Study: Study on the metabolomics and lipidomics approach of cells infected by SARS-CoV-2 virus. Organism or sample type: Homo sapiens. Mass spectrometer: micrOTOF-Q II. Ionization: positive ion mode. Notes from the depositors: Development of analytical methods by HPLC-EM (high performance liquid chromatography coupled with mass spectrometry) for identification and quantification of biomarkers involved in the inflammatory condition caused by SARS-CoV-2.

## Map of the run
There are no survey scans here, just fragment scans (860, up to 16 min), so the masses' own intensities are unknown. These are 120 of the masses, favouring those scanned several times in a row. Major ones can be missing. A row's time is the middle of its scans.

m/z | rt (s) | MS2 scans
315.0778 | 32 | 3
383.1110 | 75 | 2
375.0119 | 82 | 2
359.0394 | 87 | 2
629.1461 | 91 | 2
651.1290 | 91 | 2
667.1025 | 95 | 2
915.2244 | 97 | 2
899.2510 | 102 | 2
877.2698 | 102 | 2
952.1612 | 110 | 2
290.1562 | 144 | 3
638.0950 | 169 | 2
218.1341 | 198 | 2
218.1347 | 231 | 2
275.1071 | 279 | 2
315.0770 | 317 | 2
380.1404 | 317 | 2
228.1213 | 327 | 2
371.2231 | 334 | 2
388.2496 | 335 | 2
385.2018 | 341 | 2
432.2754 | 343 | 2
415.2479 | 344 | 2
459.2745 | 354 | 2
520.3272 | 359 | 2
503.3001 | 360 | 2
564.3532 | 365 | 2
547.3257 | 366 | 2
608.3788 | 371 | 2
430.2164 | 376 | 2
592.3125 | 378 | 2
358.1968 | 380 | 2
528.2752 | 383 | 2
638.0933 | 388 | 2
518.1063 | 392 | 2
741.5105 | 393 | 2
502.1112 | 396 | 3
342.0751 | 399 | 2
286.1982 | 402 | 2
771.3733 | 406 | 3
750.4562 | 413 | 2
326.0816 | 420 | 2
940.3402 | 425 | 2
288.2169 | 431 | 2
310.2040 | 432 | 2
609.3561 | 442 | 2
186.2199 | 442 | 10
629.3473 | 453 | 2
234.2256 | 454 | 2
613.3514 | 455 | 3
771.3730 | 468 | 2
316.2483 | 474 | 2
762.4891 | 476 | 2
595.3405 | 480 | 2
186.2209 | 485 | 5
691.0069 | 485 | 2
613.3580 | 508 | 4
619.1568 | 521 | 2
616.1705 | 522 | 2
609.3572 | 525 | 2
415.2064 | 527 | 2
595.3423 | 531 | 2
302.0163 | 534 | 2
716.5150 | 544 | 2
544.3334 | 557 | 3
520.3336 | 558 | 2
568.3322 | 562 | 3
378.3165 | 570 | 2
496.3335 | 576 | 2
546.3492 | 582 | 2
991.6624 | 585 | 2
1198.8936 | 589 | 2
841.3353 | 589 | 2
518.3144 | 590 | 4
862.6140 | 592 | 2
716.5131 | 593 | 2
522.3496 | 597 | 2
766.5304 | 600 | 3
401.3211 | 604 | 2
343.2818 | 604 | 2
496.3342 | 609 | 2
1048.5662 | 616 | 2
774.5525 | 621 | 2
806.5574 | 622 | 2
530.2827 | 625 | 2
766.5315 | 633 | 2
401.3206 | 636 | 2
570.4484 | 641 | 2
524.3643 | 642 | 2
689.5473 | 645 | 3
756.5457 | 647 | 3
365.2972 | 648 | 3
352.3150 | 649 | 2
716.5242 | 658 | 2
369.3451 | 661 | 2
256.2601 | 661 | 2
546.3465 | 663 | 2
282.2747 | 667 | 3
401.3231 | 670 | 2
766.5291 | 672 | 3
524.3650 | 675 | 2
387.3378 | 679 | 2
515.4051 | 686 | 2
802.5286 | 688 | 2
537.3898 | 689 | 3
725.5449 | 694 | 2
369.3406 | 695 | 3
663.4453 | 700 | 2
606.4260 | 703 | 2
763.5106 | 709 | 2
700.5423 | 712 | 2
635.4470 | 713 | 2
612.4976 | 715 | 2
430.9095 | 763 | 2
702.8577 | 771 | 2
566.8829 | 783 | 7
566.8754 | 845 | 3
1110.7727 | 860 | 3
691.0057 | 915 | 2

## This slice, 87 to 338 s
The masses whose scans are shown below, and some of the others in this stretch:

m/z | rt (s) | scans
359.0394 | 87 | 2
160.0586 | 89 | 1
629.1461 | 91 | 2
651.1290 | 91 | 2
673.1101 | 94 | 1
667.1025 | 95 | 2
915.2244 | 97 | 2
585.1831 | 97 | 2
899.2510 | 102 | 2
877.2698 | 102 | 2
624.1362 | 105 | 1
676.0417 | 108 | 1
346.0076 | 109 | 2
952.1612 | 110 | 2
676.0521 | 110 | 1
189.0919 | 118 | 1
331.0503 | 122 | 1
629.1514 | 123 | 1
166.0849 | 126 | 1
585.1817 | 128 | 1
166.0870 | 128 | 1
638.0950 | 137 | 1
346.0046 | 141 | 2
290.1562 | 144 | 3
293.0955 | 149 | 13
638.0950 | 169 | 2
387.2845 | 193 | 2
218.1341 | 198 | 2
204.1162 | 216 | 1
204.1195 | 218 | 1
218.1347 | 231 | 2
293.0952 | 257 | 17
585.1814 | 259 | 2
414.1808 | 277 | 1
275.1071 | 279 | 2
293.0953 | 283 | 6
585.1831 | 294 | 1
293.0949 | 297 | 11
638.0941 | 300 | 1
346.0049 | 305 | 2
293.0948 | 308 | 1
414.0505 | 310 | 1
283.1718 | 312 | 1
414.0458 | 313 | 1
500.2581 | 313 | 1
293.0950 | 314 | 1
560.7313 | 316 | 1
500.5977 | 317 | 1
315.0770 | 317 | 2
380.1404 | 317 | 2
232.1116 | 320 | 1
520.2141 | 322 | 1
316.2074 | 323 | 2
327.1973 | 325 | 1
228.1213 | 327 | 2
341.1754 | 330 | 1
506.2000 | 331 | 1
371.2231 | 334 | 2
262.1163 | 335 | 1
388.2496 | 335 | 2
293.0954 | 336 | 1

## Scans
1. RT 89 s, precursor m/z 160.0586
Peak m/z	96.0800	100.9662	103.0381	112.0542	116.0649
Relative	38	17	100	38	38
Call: Tentative composition C6H10NO4+.

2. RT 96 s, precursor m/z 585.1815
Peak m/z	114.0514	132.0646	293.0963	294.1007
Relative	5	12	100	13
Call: Ion formula C20H33N4O16+; adduct and structure open.
Assigned peaks:
- 293.0963 C10H17N2O8+
- 132.0646 C5H10NO3+

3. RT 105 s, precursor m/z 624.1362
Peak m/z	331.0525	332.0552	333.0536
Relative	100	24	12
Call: Formula candidates: C27H30NO14S+, score 0.11.

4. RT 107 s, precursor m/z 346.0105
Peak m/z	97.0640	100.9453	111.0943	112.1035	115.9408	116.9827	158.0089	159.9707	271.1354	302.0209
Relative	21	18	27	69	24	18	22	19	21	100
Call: Mass differences fit CO2 to 302.0209.

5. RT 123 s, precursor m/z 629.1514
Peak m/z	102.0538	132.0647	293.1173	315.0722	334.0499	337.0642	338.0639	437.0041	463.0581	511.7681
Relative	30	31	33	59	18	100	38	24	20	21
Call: Low-mass fragments fit 132.0647 C5H10NO3+, 102.0538 C4H8NO2+.

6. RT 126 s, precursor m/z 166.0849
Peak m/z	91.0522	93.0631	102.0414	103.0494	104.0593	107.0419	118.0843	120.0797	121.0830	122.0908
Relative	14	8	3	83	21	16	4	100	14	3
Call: Ion formula C9H12NO2+; adduct and structure open. A better scan would help confirm this. Some main peaks are unassigned, so the spectrum may be mixed.

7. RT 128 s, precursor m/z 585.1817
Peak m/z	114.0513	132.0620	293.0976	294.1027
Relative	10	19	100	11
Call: Ion formula C20H33N4O16+; adduct and structure open. Likely class: Carboxylic acids and derivatives.
Assigned peaks:
- 293.0976 C10H17N2O8+

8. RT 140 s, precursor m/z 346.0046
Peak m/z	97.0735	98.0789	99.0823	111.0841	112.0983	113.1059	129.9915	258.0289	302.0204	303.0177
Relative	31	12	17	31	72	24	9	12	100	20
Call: Low-mass fragments fit 113.1059 C6H13N2+.

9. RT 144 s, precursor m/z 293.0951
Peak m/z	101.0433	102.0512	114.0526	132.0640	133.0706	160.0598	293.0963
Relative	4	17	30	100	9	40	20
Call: [M+H]+ of EDTA (C10H16N2O8); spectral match. O=C(O)CN(CCN(CC(=O)O)CC(=O)O)CC(=O)O. Compound class: Carboxylic acids and derivatives.
Assigned peaks:
- 293.0963 C10H17N2O8+ (precursor)
- 160.0598 C6H10NO4+ from *CCN(CC(=O)O)CC(=O)O
- 132.0640 C5H10NO3+

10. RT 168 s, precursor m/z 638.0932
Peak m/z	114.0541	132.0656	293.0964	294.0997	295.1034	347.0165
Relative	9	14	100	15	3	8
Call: Low-mass fragments fit 132.0656 C5H10NO3+, 114.0541 C5H8NO2+.

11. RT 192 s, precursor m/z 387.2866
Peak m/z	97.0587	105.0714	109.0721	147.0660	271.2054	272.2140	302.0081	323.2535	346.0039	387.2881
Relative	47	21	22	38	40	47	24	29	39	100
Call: Tentative composition C25H39O3+. A better scan would help confirm this.

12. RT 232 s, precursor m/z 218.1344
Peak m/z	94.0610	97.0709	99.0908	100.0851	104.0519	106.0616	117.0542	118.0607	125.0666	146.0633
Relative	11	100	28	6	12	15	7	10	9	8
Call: Unknown.

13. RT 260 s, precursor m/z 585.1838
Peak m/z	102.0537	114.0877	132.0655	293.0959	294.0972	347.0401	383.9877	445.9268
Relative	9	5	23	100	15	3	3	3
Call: Ion formula C20H33N4O16+; adduct and structure open. Likely class: Carboxylic acids and derivatives.
Assigned peaks:
- 293.0959 C10H17N2O8+
- 132.0655 C5H10NO3+
- 102.0537 C4H8NO2+

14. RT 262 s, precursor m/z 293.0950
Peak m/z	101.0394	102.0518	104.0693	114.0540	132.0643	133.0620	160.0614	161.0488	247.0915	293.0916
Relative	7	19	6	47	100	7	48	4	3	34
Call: Best structure, with high confidence: EDTA, O=C(O)CN(CCN(CC(=O)O)CC(=O)O)CC(=O)O (C10H16N2O8, [M+H]+). Likely class: Carboxylic acids and derivatives.
Assigned peaks:
- 160.0614 C9H8N2O+•
- 132.0643 C5H10NO3+
- 114.0540 C5H8NO2+
- 104.0693 C4H10NO2+
Chance of each structure for C10H16N2O8 [M+H]+:
- EDTA, O=C(O)CN(CCN(CC(=O)O)CC(=O)O)CC(=O)O: 0.93
- something else: 0.07

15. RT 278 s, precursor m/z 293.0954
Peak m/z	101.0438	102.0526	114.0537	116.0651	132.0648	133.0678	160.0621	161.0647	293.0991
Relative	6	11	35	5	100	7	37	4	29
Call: Best structure, with high confidence: EDTA, O=C(O)CN(CCN(CC(=O)O)CC(=O)O)CC(=O)O (C10H16N2O8, [M+H]+). Likely class: Carboxylic acids and derivatives.
Assigned peaks:
- 293.0991 C10H17N2O8+ (precursor)
- 160.0621 C9H8N2O+•
- 132.0648 C5H10NO3+
- 114.0537 C5H8NO2+
Chance of each structure for C10H16N2O8 [M+H]+:
- EDTA, O=C(O)CN(CCN(CC(=O)O)CC(=O)O)CC(=O)O: 0.95
- something else: 0.05

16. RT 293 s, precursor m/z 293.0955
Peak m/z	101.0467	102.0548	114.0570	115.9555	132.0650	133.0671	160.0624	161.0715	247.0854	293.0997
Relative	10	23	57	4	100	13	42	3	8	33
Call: Best structure, with high confidence: EDTA, O=C(O)CN(CCN(CC(=O)O)CC(=O)O)CC(=O)O (C10H16N2O8, [M+H]+). Likely class: Carboxylic acids and derivatives.
Assigned peaks:
- 160.0624 C9H8N2O+•
- 132.0650 C5H10NO3+
- 102.0548 C4H8NO2+
Chance of each structure for C10H16N2O8 [M+H]+:
- EDTA, O=C(O)CN(CCN(CC(=O)O)CC(=O)O)CC(=O)O: 0.94
- something else: 0.06

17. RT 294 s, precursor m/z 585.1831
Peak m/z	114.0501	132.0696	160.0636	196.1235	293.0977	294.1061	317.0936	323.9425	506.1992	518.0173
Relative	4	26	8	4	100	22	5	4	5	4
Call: Tentative composition C20H33N4O16+. Another ion of the same compound would help confirm this.
Assigned peaks:
- 294.1061 C13H16N3O5+
- 293.0977 C10H17N2O8+

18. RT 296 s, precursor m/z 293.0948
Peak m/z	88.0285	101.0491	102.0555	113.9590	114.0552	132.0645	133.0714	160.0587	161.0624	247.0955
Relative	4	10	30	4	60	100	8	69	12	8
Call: Best structure, with high confidence: EDTA, O=C(O)CN(CCN(CC(=O)O)CC(=O)O)CC(=O)O (C10H16N2O8, [M+H]+).
Assigned peaks:
- 160.0587 C6H10NO4+ from *CCN(CC(=O)O)CC(=O)O
- 132.0645 C5H10NO3+
- 114.0552 C5H8NO2+
Chance of each structure for C10H16N2O8 [M+H]+:
- EDTA, O=C(O)CN(CCN(CC(=O)O)CC(=O)O)CC(=O)O: 0.93
- something else: 0.07

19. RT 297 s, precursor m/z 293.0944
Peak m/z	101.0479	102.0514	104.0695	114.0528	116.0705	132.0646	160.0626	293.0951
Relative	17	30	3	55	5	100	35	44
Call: Tentatively EDTA, O=C(O)CN(CCN(CC(=O)O)CC(=O)O)CC(=O)O or a related isomer (C10H16N2O8, [M+H]+). Likely class: Carboxylic acids and derivatives. A better scan would help confirm this.
Assigned peaks:
- 293.0951 C10H17N2O8+ (precursor)
- 160.0626 C9H8N2O+•
- 132.0646 C5H10NO3+
- 116.0705 C5H10NO2+
Chance of each structure for C10H16N2O8 [M+H]+:
- EDTA, O=C(O)CN(CCN(CC(=O)O)CC(=O)O)CC(=O)O: 0.45
- O=C(O)CN(C=C(O)O)CCN(CC(=O)O)CC(=O)O: 0.05
- O=COCN(CCN(CC(=O)O)CC(=O)O)CC(=O)O: 0.04
- something else: 0.46

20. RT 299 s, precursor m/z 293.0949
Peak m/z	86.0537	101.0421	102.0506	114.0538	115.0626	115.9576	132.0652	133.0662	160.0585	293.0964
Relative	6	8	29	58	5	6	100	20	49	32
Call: Best structure, with high confidence: EDTA, O=C(O)CN(CCN(CC(=O)O)CC(=O)O)CC(=O)O (C10H16N2O8, [M+H]+). Likely class: Carboxylic acids and derivatives.
Assigned peaks:
- 293.0964 C10H17N2O8+ (precursor)
- 160.0585 C6H10NO4+ from *CCN(CC(=O)O)CC(=O)O
- 132.0652 C5H10NO3+
- 114.0538 C5H8NO2+
Chance of each structure for C10H16N2O8 [M+H]+:
- EDTA, O=C(O)CN(CCN(CC(=O)O)CC(=O)O)CC(=O)O: 0.94
- something else: 0.06

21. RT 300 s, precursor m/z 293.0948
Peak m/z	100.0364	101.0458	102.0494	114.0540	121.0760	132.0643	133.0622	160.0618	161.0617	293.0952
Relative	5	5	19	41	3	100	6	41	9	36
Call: Likely EDTA, O=C(O)CN(CCN(CC(=O)O)CC(=O)O)CC(=O)O (C10H16N2O8, [M+H]+). Likely class: Carboxylic acids and derivatives. A better scan would help confirm this.
Assigned peaks:
- 293.0952 C10H17N2O8+ (precursor)
- 160.0618 C9H8N2O+•
- 132.0643 C5H10NO3+
- 114.0540 C5H8NO2+
Chance of each structure for C10H16N2O8 [M+H]+:
- EDTA, O=C(O)CN(CCN(CC(=O)O)CC(=O)O)CC(=O)O: 0.70
- O=CC(O)N(CCN(CC(=O)O)CC(=O)O)CC(=O)O: 0.05
- something else: 0.25

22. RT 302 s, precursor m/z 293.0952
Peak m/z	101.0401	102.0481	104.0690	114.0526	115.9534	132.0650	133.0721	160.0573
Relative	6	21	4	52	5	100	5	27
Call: Tentatively EDTA, O=C(O)CN(CCN(CC(=O)O)CC(=O)O)CC(=O)O (C10H16N2O8, [M+H]+). Likely class: Carboxylic acids and derivatives. A better scan would help confirm this.
Assigned peaks:
- 132.0650 C5H10NO3+
- 104.0690 C4H10NO2+
Chance of each structure for C10H16N2O8 [M+H]+:
- EDTA, O=C(O)CN(CCN(CC(=O)O)CC(=O)O)CC(=O)O: 0.64
- O=COCN(CCN(CC(=O)O)CC(=O)O)CC(=O)O: 0.06
- O=C(O)CN(C=C(O)O)CCN(CC(=O)O)CC(=O)O: 0.04
- something else: 0.26

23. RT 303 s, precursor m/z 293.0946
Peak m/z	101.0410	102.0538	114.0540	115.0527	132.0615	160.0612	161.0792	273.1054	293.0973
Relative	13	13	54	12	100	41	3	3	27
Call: Best structure, with high confidence: EDTA, O=C(O)CN(CCN(CC(=O)O)CC(=O)O)CC(=O)O (C10H16N2O8, [M+H]+). Likely class: Carboxylic acids and derivatives.
Assigned peaks:
- 293.0973 C10H17N2O8+ (precursor)
- 160.0612 C9H8N2O+•
- 115.0527 C9H7+
- 114.0540 C5H8NO2+
- 102.0538 C4H8NO2+
Chance of each structure for C10H16N2O8 [M+H]+:
- EDTA, O=C(O)CN(CCN(CC(=O)O)CC(=O)O)CC(=O)O: 0.93
- something else: 0.07

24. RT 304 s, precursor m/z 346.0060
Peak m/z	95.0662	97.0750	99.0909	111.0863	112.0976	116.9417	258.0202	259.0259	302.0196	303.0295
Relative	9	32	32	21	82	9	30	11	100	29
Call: Low-mass fragments fit 99.0909 C5H11N2+, 97.0750 C5H9N2+.

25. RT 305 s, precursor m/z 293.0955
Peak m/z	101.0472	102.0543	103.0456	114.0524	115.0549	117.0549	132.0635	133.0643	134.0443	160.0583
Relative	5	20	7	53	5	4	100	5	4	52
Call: Ion formula C10H17N2O8+; adduct and structure open. A better scan would help confirm this.

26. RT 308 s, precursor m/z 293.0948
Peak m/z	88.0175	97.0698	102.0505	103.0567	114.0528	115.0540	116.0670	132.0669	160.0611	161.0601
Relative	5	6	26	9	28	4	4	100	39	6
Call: Tentatively EDTA, O=C(O)CN(CCN(CC(=O)O)CC(=O)O)CC(=O)O (C10H16N2O8, [M+H]+). Likely class: Carboxylic acids and derivatives. A better scan would help confirm this.
Assigned peaks:
- 132.0669 C8H8N2+•
Chance of each structure for C10H16N2O8 [M+H]+:
- EDTA, O=C(O)CN(CCN(CC(=O)O)CC(=O)O)CC(=O)O: 0.61
- O=COCN(CCN(CC(=O)O)CC(=O)O)CC(=O)O: 0.05
- O=C(O)CN(C=C(O)O)CCN(CC(=O)O)CC(=O)O: 0.03
- something else: 0.31

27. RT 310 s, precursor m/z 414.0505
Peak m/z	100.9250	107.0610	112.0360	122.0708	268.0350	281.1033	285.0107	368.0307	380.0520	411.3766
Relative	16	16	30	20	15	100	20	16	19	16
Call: Mass differences fit C5H7NO3 to 285.0107.

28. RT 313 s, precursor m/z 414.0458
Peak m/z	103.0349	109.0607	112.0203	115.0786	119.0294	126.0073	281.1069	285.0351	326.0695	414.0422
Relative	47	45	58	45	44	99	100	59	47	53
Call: Formula candidates: C15H16F3KN3O3S+, score 0.61. Top candidate: [M+K]+ of C15H16F3N3O3S. If C15H16F3KN3O3S+: fragments: 285.0351 C11H15FKO3S+, 281.1069 C14H15F2N2O2+, 109.0607 C2H9N2O3+, 103.0349 C5H5F2+.

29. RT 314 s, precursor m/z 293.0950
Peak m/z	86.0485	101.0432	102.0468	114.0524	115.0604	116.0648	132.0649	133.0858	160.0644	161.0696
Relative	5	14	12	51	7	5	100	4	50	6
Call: Ion formula C10H17N2O8+; adduct and structure open. A better scan would help confirm this.

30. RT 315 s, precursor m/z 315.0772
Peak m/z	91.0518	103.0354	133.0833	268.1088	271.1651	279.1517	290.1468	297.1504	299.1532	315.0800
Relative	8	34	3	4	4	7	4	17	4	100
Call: Ion formula C10H16N2NaO8+; adduct and structure open. Another ion of the same compound would help confirm this.

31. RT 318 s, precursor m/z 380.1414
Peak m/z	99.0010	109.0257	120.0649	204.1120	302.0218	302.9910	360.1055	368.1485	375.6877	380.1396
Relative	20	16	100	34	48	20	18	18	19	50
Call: Mass differences fit C6H8O6 to 204.1120. Low-mass fragments fit 120.0649 C4H10NO3+.

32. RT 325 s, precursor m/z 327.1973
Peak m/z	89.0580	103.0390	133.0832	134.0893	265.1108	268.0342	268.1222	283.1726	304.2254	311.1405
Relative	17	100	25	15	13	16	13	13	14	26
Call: Likely heptaethylene glycol, OCCOCCOCCOCCOCCOCCOCCO (C14H30O8, [M+H]+). Some main peaks are unassigned, so the spectrum may be mixed.

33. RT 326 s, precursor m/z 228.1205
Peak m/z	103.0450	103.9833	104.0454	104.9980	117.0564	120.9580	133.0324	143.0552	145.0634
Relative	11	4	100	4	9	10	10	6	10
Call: Tentative composition C11H18NO4+.
Assigned peaks:
- 145.0634 C10H9O+

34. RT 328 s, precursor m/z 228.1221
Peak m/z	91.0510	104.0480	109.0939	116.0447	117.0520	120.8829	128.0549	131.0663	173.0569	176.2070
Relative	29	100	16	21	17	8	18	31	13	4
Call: Tentative composition C11H18NO4+. A better scan would help confirm this. Some main peaks are unassigned, so the spectrum may be mixed.

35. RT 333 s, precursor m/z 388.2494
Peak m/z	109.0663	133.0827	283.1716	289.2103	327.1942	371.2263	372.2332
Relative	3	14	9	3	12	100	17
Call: Unassigned.

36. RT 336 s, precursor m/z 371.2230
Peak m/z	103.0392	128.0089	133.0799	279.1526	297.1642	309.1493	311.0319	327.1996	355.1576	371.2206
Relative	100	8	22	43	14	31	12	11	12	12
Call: Low-mass fragments fit 103.0392 C4H7O3+.

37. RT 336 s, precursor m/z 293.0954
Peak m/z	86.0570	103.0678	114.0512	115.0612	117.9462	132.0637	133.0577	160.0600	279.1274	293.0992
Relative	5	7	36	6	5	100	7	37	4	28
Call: Best structure, with high confidence: EDTA, O=C(O)CN(CCN(CC(=O)O)CC(=O)O)CC(=O)O (C10H16N2O8, [M+H]+). Likely class: Carboxylic acids and derivatives.
Assigned peaks:
- 293.0992 C10H17N2O8+ (precursor)
- 160.0600 C6H10NO4+ from *CCN(CC(=O)O)CC(=O)O
- 132.0637 C5H10NO3+
Chance of each structure for C10H16N2O8 [M+H]+:
- EDTA, O=C(O)CN(CCN(CC(=O)O)CC(=O)O)CC(=O)O: 0.91
- something else: 0.09

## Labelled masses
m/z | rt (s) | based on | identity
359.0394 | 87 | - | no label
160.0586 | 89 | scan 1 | tentatively C6H10NO4+
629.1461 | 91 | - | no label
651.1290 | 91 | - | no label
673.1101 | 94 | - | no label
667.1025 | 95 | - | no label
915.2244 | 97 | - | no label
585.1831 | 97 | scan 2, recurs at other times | C20H33N4O16+ (perhaps background, or a peak's tail)
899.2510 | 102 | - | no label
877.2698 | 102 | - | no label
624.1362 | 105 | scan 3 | no label
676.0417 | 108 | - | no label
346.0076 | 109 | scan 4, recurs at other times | no label (perhaps background, or a peak's tail)
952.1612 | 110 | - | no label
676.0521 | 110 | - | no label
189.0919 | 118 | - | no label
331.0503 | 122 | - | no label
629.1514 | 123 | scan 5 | no label
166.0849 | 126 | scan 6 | probably C9H12NO2+ (the spectrum may be mixed)
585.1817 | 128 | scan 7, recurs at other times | C20H33N4O16+ (perhaps background, or a peak's tail)
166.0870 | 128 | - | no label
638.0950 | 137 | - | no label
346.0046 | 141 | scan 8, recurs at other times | no label (perhaps background, or a peak's tail)
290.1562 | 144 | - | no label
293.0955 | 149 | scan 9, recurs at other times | putatively EDTA, C10H16N2O8 [M+H]+, usually a lab contaminant (perhaps background, or a peak's tail)
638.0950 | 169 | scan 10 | no label
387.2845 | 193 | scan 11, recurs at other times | tentatively C25H39O3+ (perhaps background, or a peak's tail)
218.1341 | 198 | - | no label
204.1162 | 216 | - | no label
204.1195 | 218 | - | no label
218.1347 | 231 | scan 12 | no label
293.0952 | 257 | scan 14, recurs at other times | EDTA, C10H16N2O8 [M+H]+, usually a lab contaminant (perhaps background, or a peak's tail)
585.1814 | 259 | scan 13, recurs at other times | C20H33N4O16+ (perhaps background, or a peak's tail)
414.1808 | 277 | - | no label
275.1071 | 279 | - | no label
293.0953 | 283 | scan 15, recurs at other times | EDTA, C10H16N2O8 [M+H]+, usually a lab contaminant (perhaps background, or a peak's tail)
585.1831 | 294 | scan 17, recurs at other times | tentatively C20H33N4O16+ (perhaps background, or a peak's tail)
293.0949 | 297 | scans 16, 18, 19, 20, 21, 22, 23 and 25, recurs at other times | EDTA, C10H16N2O8 [M+H]+, usually a lab contaminant (perhaps background, or a peak's tail)
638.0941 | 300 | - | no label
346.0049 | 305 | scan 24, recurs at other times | no label (perhaps background, or a peak's tail)
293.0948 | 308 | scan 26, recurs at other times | tentatively EDTA, C10H16N2O8 [M+H]+, usually a lab contaminant (perhaps background, or a peak's tail)
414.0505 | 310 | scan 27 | no label
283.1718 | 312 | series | likely a PEG-type polymer or detergent, one of a series 44.026 Da apart in neutral mass
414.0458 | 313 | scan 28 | no label
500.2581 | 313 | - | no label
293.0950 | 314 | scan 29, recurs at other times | probably C10H17N2O8+ (perhaps background, or a peak's tail)
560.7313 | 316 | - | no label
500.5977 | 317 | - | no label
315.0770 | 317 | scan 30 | probably C10H16N2NaO8+
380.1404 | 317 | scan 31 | no label
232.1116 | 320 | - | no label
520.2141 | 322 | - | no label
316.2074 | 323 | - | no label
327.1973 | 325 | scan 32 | likely heptaethylene glycol, C14H30O8 [M+H]+ (the spectrum may be mixed), usually a lab contaminant
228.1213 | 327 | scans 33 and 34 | tentatively C11H18NO4+
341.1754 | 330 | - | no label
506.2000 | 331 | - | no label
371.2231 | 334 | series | likely a PEG-type polymer or detergent, one of a series 44.026 Da apart in neutral mass
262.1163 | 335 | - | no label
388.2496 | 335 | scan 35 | no label
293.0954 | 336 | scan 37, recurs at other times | EDTA, C10H16N2O8 [M+H]+, usually a lab contaminant (perhaps background, or a peak's tail)